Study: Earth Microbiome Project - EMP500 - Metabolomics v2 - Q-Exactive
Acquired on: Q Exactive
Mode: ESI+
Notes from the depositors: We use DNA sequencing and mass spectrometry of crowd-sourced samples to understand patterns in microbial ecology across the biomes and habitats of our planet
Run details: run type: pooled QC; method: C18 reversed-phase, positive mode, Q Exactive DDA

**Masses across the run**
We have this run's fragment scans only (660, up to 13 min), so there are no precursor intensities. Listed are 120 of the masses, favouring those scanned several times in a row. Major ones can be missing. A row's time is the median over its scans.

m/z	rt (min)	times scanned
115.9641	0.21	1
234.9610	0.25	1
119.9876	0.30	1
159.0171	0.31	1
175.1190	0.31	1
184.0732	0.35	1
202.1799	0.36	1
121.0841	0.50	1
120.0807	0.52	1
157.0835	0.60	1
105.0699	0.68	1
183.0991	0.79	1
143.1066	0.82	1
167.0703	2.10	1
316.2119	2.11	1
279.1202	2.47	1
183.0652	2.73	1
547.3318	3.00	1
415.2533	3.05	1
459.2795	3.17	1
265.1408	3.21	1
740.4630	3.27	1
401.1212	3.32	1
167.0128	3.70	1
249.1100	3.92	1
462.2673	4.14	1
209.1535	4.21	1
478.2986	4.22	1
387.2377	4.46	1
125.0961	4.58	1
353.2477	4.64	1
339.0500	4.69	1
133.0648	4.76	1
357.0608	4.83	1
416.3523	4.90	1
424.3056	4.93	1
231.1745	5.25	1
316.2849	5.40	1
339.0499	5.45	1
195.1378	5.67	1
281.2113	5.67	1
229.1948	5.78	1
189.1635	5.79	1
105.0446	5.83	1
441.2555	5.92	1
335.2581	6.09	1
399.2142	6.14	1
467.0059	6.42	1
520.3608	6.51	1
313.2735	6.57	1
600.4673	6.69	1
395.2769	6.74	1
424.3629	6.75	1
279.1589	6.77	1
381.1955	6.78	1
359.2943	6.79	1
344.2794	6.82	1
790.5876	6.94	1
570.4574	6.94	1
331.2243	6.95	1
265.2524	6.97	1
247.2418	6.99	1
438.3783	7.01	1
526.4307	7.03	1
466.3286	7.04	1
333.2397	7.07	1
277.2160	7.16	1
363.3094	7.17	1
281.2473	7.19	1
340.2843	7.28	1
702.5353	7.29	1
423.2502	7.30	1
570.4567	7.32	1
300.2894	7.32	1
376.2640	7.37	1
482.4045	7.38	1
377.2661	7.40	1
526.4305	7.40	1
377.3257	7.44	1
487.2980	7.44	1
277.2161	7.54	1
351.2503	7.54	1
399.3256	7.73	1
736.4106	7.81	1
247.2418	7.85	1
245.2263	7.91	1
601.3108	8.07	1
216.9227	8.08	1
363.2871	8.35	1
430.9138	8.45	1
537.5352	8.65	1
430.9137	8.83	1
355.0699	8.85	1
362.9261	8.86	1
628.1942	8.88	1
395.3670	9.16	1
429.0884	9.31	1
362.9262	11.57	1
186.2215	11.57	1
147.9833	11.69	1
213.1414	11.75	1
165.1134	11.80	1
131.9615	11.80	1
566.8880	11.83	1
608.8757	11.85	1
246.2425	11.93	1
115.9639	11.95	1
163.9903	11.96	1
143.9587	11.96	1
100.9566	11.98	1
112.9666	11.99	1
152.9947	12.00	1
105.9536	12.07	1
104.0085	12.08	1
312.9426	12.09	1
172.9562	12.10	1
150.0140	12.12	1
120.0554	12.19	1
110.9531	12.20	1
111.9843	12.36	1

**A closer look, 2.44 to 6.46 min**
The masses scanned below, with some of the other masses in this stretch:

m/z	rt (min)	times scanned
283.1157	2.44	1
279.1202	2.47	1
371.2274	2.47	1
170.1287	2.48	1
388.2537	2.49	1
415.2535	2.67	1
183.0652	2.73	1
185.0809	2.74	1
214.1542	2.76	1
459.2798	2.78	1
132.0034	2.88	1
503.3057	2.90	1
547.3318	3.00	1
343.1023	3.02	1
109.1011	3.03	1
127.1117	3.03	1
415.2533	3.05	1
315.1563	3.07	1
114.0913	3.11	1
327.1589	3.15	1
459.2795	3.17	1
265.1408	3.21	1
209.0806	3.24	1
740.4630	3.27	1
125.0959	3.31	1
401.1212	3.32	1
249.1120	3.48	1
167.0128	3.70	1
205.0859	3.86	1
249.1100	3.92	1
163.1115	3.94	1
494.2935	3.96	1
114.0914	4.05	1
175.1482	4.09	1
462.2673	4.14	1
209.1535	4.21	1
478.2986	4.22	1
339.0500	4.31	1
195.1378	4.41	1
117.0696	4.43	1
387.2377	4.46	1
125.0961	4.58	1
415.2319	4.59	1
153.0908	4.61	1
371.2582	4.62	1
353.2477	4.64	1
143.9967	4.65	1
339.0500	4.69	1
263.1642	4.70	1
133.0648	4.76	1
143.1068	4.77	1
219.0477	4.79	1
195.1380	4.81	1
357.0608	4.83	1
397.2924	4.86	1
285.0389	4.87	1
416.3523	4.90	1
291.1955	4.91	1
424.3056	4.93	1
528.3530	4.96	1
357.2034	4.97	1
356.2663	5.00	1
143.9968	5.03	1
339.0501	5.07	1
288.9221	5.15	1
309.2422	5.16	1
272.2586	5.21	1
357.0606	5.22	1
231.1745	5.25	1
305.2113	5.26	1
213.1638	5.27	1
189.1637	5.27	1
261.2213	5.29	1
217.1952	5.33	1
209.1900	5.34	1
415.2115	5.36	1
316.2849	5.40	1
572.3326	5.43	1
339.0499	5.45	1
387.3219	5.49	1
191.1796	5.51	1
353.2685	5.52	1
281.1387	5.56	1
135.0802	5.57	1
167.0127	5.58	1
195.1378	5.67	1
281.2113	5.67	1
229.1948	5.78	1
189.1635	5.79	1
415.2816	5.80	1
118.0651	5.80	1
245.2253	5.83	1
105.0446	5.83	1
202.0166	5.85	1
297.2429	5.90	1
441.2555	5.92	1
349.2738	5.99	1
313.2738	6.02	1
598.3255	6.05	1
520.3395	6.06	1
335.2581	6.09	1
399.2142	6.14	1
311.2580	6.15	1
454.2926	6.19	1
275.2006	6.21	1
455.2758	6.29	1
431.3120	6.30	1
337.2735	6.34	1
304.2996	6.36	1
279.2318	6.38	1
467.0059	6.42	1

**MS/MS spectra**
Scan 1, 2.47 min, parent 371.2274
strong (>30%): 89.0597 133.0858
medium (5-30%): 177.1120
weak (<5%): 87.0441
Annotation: Ion formula C16H35O9+; adduct and structure open. (p = 0.99).
Annotated peaks:
- m/z 177.1120 C8H17O4+
- m/z 133.0858 C6H13O3+
- m/z 89.0597 C4H9O2+
- m/z 87.0441 C4H7O2+

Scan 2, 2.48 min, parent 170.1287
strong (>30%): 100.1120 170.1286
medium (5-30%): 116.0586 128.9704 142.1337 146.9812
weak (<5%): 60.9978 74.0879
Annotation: Ion C8H16N3O+, likely [M+H]+ of C8H15N3O; structure open. (p = 0.97).
Annotated peaks:
- m/z 170.1286 C8H16N3O+ (precursor)
- m/z 142.1337 C7H16N3+
- m/z 100.1120 C6H14N+
Structure candidates for C8H15N3O [M+H]+, most likely first:
- 2-amino-4-pentyl-1,4-dihydroimidazol-5-one, CCCCCC1N=C(N)NC1=O (0.34)
- 2-amino-4-butyl-3-methyl-4H-imidazol-5-one, CCCCC1C(=O)N=C(N)N1C (0.07)
- not listed (0.59)

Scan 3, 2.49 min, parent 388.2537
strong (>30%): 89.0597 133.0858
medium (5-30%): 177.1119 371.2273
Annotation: Best structure, with high confidence: Octaethylene glycol, OCCOCCOCCOCCOCCOCCOCCOCCO (C16H34O9, [M+NH4]+). (p = 0.91). Likely class: Organooxygen compounds.
Annotated peaks:
- m/z 371.2273 C16H35O9+
- m/z 177.1119 C8H17O4+ (piece *CCOCCOCCOCCO)
- m/z 133.0858 C6H13O3+ (piece *CCOCCOCCO)
- m/z 89.0597 C4H9O2+ (piece *CCOCCO)
Structure candidates for C16H34O9 [M+NH4]+, most likely first:
- Octaethylene glycol, OCCOCCOCCOCCOCCOCCOCCOCCO (0.91)
- not listed (0.09)

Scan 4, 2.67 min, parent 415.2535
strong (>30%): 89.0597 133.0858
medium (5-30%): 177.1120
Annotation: Best structure, with high confidence: Nonaethylene glycol, OCCOCCOCCOCCOCCOCCOCCOCCOCCO (C18H38O10, [M+H]+). (p = 0.92). Likely class: Organooxygen compounds.
Annotated peaks:
- m/z 177.1120 C8H17O4+ (piece *CCOCCOCCOCCO)
- m/z 133.0858 C6H13O3+ (piece *CCOCCOCCO)
- m/z 89.0597 C4H9O2+ (piece *CCOCCO)
Structure candidates for C18H38O10 [M+H]+, most likely first:
- Nonaethylene glycol, OCCOCCOCCOCCOCCOCCOCCOCCOCCO (0.92)
- not listed (0.08)

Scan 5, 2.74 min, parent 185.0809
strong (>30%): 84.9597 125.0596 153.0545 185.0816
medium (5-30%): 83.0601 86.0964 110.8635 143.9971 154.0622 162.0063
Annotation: Ion formula C9H13O4+; adduct and structure open. Another ion of the same compound would help confirm this. (p = 0.94).
Annotated peaks:
- m/z 185.0816 C9H13O4+ (precursor)
- m/z 154.0622 C8H10O3+•
- m/z 153.0545 C8H9O3+
- m/z 125.0596 C7H9O2+

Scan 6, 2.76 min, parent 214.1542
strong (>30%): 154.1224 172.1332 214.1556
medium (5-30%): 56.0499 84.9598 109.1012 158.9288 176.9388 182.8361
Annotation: Ion formula C10H20N3O2+; adduct and structure open. (p = 0.99).
Annotated peaks:
- m/z 214.1556 C10H20N3O2+ (precursor)
- m/z 172.1332 C9H18NO2+
- m/z 154.1224 C9H16NO+
- m/z 109.1012 C8H13+
- m/z 56.0499 C3H6N+

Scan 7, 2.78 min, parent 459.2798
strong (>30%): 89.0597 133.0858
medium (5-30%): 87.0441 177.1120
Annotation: Best structure, with high confidence: decaethylene glycol, OCCOCCOCCOCCOCCOCCOCCOCCOCCOCCO (C20H42O11, [M+H]+). (p = 0.92). Likely class: Organooxygen compounds.
Annotated peaks:
- m/z 177.1120 C8H17O4+ (piece *CCOCCOCCOCCO)
- m/z 133.0858 C6H13O3+ (piece *CCOCCOCCO)
- m/z 89.0597 C4H9O2+ (piece *CCOCCO)
- m/z 87.0441 C4H7O2+
Structure candidates for C20H42O11 [M+H]+, most likely first:
- decaethylene glycol, OCCOCCOCCOCCOCCOCCOCCOCCOCCOCCO (0.92)
- not listed (0.08)

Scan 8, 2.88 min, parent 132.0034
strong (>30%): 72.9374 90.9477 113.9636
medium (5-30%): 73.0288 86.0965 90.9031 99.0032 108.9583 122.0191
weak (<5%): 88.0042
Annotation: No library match. No confident formula.

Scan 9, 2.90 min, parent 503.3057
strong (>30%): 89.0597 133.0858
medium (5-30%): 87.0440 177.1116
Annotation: undecaethylene glycol, C22H46O12, [M+H]+, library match (level 2). SMILES OCCOCCOCCOCCOCCOCCOCCOCCOCCOCCOCCO Regioisomers cannot be ruled out by MS2. Belongs to Organooxygen compounds.
Annotated peaks:
- m/z 177.1116 C8H17O4+ (piece *CCOCCOCCOCCO)
- m/z 133.0858 C6H13O3+ (piece *CCOCCOCCO)
- m/z 89.0597 C4H9O2+ (piece *CCOCCO)
- m/z 87.0440 C4H7O2+

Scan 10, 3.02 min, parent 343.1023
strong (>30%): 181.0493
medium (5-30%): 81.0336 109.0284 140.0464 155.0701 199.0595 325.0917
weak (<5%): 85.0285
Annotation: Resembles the [M+H-H2O]+ spectrum of Glucopyranose, 1-O-[(2E)-3-(2-hydroxyphenyl)-1-oxo-2-propen-1-yl]- (O=C(C=Cc1ccccc1O)OC1OC(CO)C(O)C(O)C1O, m/z 309.0969); the precursor differs by +H2O2. That gives C15H19O9+. The link is tentative.
Annotated peaks:
- m/z 325.0917 C15H17O8+
- m/z 199.0595 C9H11O5+
- m/z 181.0493 C9H9O4+
- m/z 109.0284 C6H5O2+
- m/z 85.0285 C4H5O2+
- m/z 81.0336 C5H5O+

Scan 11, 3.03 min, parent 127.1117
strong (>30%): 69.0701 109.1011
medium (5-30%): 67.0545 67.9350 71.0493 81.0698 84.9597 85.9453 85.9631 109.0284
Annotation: Ion C8H15O+, likely [M+H]+ of C8H14O; structure open. (p = 0.85).
Annotated peaks:
- m/z 109.1011 C8H13+
- m/z 81.0698 C6H9+
- m/z 71.0493 C4H7O+
- m/z 69.0701 C5H9+
- m/z 67.0545 C5H7+

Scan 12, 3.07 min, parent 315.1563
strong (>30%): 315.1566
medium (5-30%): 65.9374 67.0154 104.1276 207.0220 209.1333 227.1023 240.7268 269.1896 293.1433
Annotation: Best ion formula, uncertain: C17H24NaO4+. Another ion of the same compound would help confirm this.

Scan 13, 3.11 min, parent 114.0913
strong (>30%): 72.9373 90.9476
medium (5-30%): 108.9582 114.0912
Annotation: Best ion formula, uncertain: C6H12NO+. Some main peaks are unassigned, so the spectrum may be mixed.

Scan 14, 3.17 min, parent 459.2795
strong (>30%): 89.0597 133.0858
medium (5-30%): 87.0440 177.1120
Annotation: Best structure, with high confidence: decaethylene glycol, OCCOCCOCCOCCOCCOCCOCCOCCOCCOCCO (C20H42O11, [M+H]+). (p = 0.92). Likely class: Organooxygen compounds.
Annotated peaks:
- m/z 177.1120 C8H17O4+ (piece *CCOCCOCCOCCO)
- m/z 133.0858 C6H13O3+ (piece *CCOCCOCCO)
- m/z 89.0597 C4H9O2+ (piece *CCOCCO)
- m/z 87.0440 C4H7O2+
Structure candidates for C20H42O11 [M+H]+, most likely first:
- decaethylene glycol, OCCOCCOCCOCCOCCOCCOCCOCCOCCOCCO (0.92)
- not listed (0.08)

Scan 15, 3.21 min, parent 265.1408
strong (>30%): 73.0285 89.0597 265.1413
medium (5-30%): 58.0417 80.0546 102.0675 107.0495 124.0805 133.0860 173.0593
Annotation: Ion formula C13H22NaO4+; adduct and structure open. Another ion of the same compound would help confirm this. (p = 0.93).
Annotated peaks:
- m/z 265.1413 C13H22NaO4+ (precursor)
- m/z 133.0860 C6H13O3+
- m/z 107.0495 C7H7O+
- m/z 89.0597 C4H9O2+
- m/z 73.0285 C3H5O2+

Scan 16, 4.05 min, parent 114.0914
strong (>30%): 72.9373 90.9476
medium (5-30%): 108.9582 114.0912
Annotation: Best ion formula, uncertain: C6H12NO+. Some main peaks are unassigned, so the spectrum may be mixed.

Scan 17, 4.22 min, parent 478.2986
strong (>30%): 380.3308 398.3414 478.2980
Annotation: Ion formula C27H44NO4S+; adduct and structure open. (p = 0.92).
Annotated peaks:
- m/z 478.2980 C27H44NO4S+ (precursor)
- m/z 398.3414 C27H44NO+
- m/z 380.3308 C27H42N+

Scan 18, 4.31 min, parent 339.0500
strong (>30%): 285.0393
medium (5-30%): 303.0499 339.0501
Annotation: Ion formula C18H11O7+; adduct and structure open. (p = 0.94).
Annotated peaks:
- m/z 339.0501 C18H11O7+ (precursor)
- m/z 285.0393 C15H9O6+

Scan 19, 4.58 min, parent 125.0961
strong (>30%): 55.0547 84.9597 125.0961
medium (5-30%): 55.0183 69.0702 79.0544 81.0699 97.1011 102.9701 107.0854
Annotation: Ion C8H13O+, likely [M+H]+ of C8H12O; structure open. (p = 0.75).
Annotated peaks:
- m/z 125.0961 C8H13O+ (precursor)
- m/z 107.0854 C8H11+
- m/z 97.1011 C7H13+
- m/z 81.0699 C6H9+
- m/z 79.0544 C6H7+
- m/z 69.0702 C5H9+
- m/z 55.0547 C4H7+
- m/z 55.0183 C3H3O+

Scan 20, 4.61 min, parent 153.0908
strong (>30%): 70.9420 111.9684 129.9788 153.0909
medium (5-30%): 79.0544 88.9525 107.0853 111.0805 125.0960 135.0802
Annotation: Best ion formula, uncertain: C9H13O2+.

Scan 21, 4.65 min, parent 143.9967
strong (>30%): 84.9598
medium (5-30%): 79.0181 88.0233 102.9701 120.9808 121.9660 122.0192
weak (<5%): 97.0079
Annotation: Likely inorganic or metal-containing ion. (p = 0.80)

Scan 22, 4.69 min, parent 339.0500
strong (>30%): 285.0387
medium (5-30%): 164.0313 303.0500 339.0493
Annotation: Best ion formula, uncertain: C18H11O7+. A better scan would help confirm this. (p = 0.88).
Annotated peaks:
- m/z 339.0493 C18H11O7+ (precursor)
- m/z 285.0387 C15H9O6+

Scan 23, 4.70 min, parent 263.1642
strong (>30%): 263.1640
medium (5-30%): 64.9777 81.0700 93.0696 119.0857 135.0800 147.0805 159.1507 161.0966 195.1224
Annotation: Ion formula C16H23O3+; adduct and structure open. (p = 0.93).
Annotated peaks:
- m/z 263.1640 C16H23O3+ (precursor)
- m/z 161.0966 C11H13O+
- m/z 147.0805 C10H11O+
- m/z 135.0800 C9H11O+
- m/z 119.0857 C9H11+
- m/z 93.0696 C7H9+
- m/z 81.0700 C6H9+
Structure candidates for C16H22O3 [M+H]+, most likely first:
- Acutifolane A, C=CC1=CC(=O)C2(C(=O)OC)C(C)CCC2(C)C1C (0.22)
- Methyl pechueloate, C=C(C(=O)OC)C1CCC(C)C2CC(=O)C(C)=C2C1 (0.18)
- C=C(C)C1CC2=CC(=O)CCC2(C)C(OC(C)=O)C1 (0.09)
- not listed (0.51)

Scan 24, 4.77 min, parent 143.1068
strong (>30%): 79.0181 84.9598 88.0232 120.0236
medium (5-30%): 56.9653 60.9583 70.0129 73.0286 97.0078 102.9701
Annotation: Ion formula C8H15O2+; adduct and structure open. A better scan would help confirm this. Some main peaks are unassigned, so the spectrum may be mixed.

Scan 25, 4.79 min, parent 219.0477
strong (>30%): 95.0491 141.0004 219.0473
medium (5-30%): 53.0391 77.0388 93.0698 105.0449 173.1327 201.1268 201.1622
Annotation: Likely Diphenylsulfone, O=S(=O)(c1ccccc1)c1ccccc1 (C12H10O2S, [M+H]+). (p = 0.89).
Annotated peaks:
- m/z 219.0473 C12H11O2S+ (precursor)
- m/z 141.0004 C6H5O2S+ (piece *S(=O)(=O)c1ccccc1)
- m/z 95.0491 C6H7O+
- m/z 77.0388 C6H5+ phenyl
- m/z 53.0391 C4H5+
Structure candidates for C12H10O2S [M+H]+, most likely first:
- Diphenylsulfone, O=S(=O)(c1ccccc1)c1ccccc1 (0.89)
- not listed (0.11)

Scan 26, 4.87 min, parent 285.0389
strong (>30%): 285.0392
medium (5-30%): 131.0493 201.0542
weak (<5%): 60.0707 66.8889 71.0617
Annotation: Ion formula C15H9O6+; adduct and structure open.

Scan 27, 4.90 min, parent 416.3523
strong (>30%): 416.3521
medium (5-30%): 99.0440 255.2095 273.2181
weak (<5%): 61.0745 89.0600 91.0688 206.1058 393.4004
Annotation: Ion formula C27H46NO2+; adduct and structure open.

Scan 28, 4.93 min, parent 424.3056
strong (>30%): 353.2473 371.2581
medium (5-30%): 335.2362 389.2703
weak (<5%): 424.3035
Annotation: [M+NH4]+ of C24H38O5; best candidate, uncertain: 3-Dehydrocholic acid, CC(CCC(=O)O)C1CCC2C3C(O)CC4CC(=O)CCC4(C)C3CC(O)C12C. (p = 0.68). Likely class: Steroids and steroid derivatives.
Annotated peaks:
- m/z 424.3035 C24H42NO5+ (precursor)
- m/z 371.2581 C24H35O3+
- m/z 353.2473 C24H33O2+
- m/z 335.2362 C24H31O+
Structure candidates for C24H38O5 [M+NH4]+, most likely first:
- 3-Dehydrocholic acid, CC(CCC(=O)O)C1CCC2C3C(O)CC4CC(=O)CCC4(C)C3CC(O)C12C (0.68)
- not listed (0.32)

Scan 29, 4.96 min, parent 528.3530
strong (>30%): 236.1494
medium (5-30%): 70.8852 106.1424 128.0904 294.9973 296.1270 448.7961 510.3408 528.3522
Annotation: Tentatively the lipid LDGTS 18:3;O2 (C28H49NO8, [M+H]+). A better scan would help confirm this. (p = 0.69).
Annotated peaks:
- m/z 528.3522 C28H50NO8+ (precursor)
- m/z 510.3408 C28H48NO7+
- m/z 236.1494 C10H22NO5+

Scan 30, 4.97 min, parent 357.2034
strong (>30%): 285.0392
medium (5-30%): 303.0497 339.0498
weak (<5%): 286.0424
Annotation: Best ion formula, uncertain: C20H30NaO4+. A better scan would help confirm this. Some main peaks are unassigned, so the spectrum may be mixed.

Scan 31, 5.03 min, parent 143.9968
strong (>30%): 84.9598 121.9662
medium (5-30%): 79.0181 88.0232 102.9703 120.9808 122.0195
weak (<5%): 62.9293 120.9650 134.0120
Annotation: Likely inorganic or metal-containing ion. (p = 0.80)

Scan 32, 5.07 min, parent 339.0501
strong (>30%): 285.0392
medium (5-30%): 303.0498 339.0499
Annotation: Best ion formula, uncertain: C18H11O7+. (p = 0.89).
Annotated peaks:
- m/z 339.0499 C18H11O7+ (precursor)
- m/z 285.0392 C15H9O6+

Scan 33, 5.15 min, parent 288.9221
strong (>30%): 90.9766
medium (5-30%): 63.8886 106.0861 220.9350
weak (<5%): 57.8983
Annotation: Likely inorganic or metal-containing ion. (p = 0.65)

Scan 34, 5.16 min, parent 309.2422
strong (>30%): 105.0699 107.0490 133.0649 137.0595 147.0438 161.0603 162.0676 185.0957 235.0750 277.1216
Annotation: Best ion formula, uncertain: C19H33O3+. (p = 0.70).
Annotated peaks:
- m/z 137.0595 C8H9O2+
- m/z 133.0649 C9H9O+
- m/z 107.0490 C7H7O+
- m/z 105.0699 C8H9+

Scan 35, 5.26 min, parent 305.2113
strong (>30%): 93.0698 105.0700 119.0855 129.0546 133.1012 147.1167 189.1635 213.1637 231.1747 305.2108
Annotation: Tentatively the lipid MG 16:4 (C19H30O4, [M+H-H2O]+). (p = 0.62).
Annotated peaks:
- m/z 305.2108 C19H29O3+ (precursor)
- m/z 231.1747 C16H23O+
- m/z 213.1637 C16H21+
- m/z 189.1635 C14H21+
- m/z 147.1167 C11H15+
- m/z 133.1012 C10H13+
- m/z 129.0546 C6H9O3+
- m/z 119.0855 C9H11+
- m/z 105.0700 C8H9+
- m/z 93.0698 C7H9+

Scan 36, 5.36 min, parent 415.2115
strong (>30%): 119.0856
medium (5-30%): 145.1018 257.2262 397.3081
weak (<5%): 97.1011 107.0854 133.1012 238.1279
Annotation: Ion C24H31O6+, likely [M+H]+ of C24H30O6; structure open. (p = 0.88).
Annotated peaks:
- m/z 145.1018 C11H13+
- m/z 133.1012 C10H13+
- m/z 119.0856 C9H11+
- m/z 107.0854 C8H11+
- m/z 97.1011 C7H13+

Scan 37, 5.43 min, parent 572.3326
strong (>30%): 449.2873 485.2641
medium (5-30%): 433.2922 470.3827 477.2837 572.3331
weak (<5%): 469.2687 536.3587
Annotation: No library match. Ranked ion formulas (unconfirmed): C31H46N3O7+ 0.19.

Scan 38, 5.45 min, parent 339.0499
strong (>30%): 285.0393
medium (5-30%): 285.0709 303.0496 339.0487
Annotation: Best ion formula, uncertain: C18H11O7+. (p = 0.50).
Annotated peaks:
- m/z 339.0487 C18H11O7+ (precursor)
- m/z 285.0393 C15H9O6+
Structure candidates for C18H14O9 [M+H-2H2O]+, most likely first:
- Protocetraric acid, Cc1cc(O)c(C=O)c2c1C(=O)Oc1c(CO)c(O)c(C(=O)O)c(C)c1O2 (0.13)
- not listed (0.87)

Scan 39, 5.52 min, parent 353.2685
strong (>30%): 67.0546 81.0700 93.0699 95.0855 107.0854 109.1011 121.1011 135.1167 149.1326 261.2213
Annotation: Tentatively the lipid MG 18:3 (C21H36O4, [M+H]+). (p = 0.57).
Annotated peaks:
- m/z 261.2213 C18H29O+
- m/z 149.1326 C11H17+
- m/z 135.1167 C10H15+
- m/z 121.1011 C9H13+
- m/z 109.1011 C8H13+
- m/z 107.0854 C8H11+
- m/z 95.0855 C7H11+
- m/z 93.0699 C7H9+
- m/z 81.0700 C6H9+
- m/z 67.0546 C5H7+

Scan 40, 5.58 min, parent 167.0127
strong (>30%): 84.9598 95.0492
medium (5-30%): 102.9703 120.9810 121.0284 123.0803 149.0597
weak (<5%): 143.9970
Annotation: Likely inorganic or metal-containing ion. (p = 0.80)

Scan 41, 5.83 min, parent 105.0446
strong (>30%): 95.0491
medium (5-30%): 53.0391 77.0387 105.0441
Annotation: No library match. No confident formula. Fragments with one fitting formula: 77.0387 C6H5+.

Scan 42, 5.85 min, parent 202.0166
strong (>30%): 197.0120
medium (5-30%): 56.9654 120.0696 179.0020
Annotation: Likely calcium adduct ion: CaC9H8NO2+. (p = 0.55)

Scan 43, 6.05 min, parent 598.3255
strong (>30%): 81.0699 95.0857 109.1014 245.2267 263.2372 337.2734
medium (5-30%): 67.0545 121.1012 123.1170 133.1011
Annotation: Tentatively the lipid SQMG 18:2 (C27H48O11S, [M+NH4]+). (p = 0.57).
Annotated peaks:
- m/z 337.2734 C21H37O3+
- m/z 263.2372 C18H31O+
- m/z 245.2267 C18H29+
- m/z 133.1011 C10H13+
- m/z 123.1170 C9H15+
- m/z 121.1012 C9H13+
- m/z 109.1014 C8H13+
- m/z 95.0857 C7H11+
- m/z 81.0699 C6H9+
- m/z 67.0545 C5H7+

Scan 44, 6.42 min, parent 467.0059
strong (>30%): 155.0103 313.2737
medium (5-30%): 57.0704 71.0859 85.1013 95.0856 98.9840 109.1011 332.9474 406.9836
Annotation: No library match. No confident formula. Losses from the precursor: C2H4O2 to 406.9836. Fragments with one fitting formula: 109.1011 C8H13+, 95.0856 C7H11+, 85.1013 C6H13+, 71.0859 C5H11+.

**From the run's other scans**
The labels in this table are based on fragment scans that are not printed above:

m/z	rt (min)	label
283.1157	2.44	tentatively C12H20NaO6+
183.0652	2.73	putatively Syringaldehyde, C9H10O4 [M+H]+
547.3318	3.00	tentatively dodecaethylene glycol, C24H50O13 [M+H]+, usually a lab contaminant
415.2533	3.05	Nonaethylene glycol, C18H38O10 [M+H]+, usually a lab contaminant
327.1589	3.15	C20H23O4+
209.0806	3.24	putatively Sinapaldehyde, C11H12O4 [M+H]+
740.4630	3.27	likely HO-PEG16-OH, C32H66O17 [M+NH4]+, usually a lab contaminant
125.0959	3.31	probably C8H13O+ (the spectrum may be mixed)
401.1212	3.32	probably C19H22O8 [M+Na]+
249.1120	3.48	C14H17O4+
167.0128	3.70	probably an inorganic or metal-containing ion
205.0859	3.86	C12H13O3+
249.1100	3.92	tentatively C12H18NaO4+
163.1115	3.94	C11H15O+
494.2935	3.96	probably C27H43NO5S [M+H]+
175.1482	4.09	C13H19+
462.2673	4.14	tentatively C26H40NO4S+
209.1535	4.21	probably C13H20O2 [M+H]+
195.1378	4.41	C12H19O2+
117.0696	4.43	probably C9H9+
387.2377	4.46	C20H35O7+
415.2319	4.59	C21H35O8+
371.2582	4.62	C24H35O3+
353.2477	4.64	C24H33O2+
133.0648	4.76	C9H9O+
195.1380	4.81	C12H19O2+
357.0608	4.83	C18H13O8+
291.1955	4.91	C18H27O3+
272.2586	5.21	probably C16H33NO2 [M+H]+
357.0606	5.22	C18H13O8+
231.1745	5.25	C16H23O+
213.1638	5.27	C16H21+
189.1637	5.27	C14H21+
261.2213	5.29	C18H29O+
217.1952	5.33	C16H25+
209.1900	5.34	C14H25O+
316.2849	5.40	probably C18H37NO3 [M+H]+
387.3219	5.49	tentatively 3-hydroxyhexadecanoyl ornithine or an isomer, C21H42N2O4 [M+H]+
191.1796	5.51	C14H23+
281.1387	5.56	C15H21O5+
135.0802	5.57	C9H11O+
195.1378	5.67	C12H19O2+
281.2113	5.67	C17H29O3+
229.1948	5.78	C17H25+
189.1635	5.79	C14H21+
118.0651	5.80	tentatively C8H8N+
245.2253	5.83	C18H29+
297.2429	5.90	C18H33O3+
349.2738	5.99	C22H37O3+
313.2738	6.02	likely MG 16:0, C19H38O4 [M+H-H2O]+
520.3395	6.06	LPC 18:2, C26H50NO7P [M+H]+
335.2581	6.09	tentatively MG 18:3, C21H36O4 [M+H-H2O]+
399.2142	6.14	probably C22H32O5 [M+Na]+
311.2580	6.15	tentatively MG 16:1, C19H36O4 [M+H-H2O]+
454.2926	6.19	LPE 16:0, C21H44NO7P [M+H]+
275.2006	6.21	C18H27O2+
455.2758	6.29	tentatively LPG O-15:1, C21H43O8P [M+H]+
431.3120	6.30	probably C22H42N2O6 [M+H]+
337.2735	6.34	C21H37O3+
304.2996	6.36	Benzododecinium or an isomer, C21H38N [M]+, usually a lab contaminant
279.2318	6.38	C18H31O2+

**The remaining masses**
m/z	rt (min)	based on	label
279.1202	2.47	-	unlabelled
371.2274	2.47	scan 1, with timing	probably [M+H]+ of the molecule that gives 388.2537 (Octaethylene glycol), usually a lab contaminant
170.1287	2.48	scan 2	probably C8H15N3O [M+H]+
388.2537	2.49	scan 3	Octaethylene glycol, C16H34O9 [M+NH4]+, usually a lab contaminant
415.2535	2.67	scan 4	Nonaethylene glycol, C18H38O10 [M+H]+, usually a lab contaminant
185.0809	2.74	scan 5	probably C9H13O4+
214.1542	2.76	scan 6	C10H20N3O2+
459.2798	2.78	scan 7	decaethylene glycol, C20H42O11 [M+H]+, usually a lab contaminant
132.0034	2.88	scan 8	unlabelled
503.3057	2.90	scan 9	putatively undecaethylene glycol, C22H46O12 [M+H]+, usually a lab contaminant
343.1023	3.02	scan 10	C15H19O9+
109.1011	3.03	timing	probably [M+H-H2O]+ of the molecule that gives 127.1117 (C8H14O)
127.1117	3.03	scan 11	probably C8H14O [M+H]+
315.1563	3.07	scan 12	tentatively C17H24NaO4+
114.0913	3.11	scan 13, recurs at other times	tentatively C6H12NO+ (the spectrum may be mixed) (perhaps background, or a peak's tail)
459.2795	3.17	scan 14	decaethylene glycol, C20H42O11 [M+H]+, usually a lab contaminant
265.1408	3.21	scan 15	probably C13H22NaO4+
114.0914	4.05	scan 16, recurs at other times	tentatively C6H12NO+ (the spectrum may be mixed) (perhaps background, or a peak's tail)
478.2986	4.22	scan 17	C27H44NO4S+
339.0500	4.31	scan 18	C18H11O7+
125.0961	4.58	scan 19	probably C8H12O [M+H]+
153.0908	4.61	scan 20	tentatively C9H13O2+
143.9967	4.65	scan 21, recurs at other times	probably an inorganic or metal-containing ion (perhaps background, or a peak's tail)
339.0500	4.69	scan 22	tentatively C18H11O7+
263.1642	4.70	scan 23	C16H23O3+
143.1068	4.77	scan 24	probably C8H15O2+ (the spectrum may be mixed)
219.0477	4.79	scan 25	likely Diphenylsulfone, C12H10O2S [M+H]+, usually a lab contaminant
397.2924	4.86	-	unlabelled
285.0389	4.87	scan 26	probably C15H9O6+
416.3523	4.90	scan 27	probably C27H46NO2+
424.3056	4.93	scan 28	tentatively 3-Dehydrocholic acid, C24H38O5 [M+NH4]+
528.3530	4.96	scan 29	tentatively LDGTS 18:3;O2, C28H49NO8 [M+H]+
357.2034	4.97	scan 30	tentatively C20H30NaO4+ (the spectrum may be mixed)
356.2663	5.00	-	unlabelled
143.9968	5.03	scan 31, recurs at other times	probably an inorganic or metal-containing ion (perhaps background, or a peak's tail)
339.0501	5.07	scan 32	tentatively C18H11O7+
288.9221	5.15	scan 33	probably an inorganic or metal-containing ion
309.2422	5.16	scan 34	tentatively C19H33O3+
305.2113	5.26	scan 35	tentatively MG 16:4, C19H30O4 [M+H-H2O]+
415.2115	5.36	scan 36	probably C24H30O6 [M+H]+
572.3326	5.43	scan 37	unlabelled
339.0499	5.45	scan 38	tentatively C18H11O7+
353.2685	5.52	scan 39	tentatively MG 18:3, C21H36O4 [M+H]+
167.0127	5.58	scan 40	probably an inorganic or metal-containing ion
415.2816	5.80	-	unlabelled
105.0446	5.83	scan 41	unlabelled
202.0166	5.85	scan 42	probably a calcium adduct ion
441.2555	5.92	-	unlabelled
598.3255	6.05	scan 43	tentatively SQMG 18:2, C27H48O11S [M+NH4]+
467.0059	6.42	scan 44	unlabelled

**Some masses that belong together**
- At 2.49 min, 2 masses probably come from one molecule, Octaethylene glycol (C16H34O9), usually a lab contaminant: 388.2537 [M+NH4]+ and 371.2274 [M+H]+.
- At 3.03 min, 2 masses probably come from one molecule, C8H14O: 127.1117 [M+H]+ and 109.1011 [M+H-H2O]+.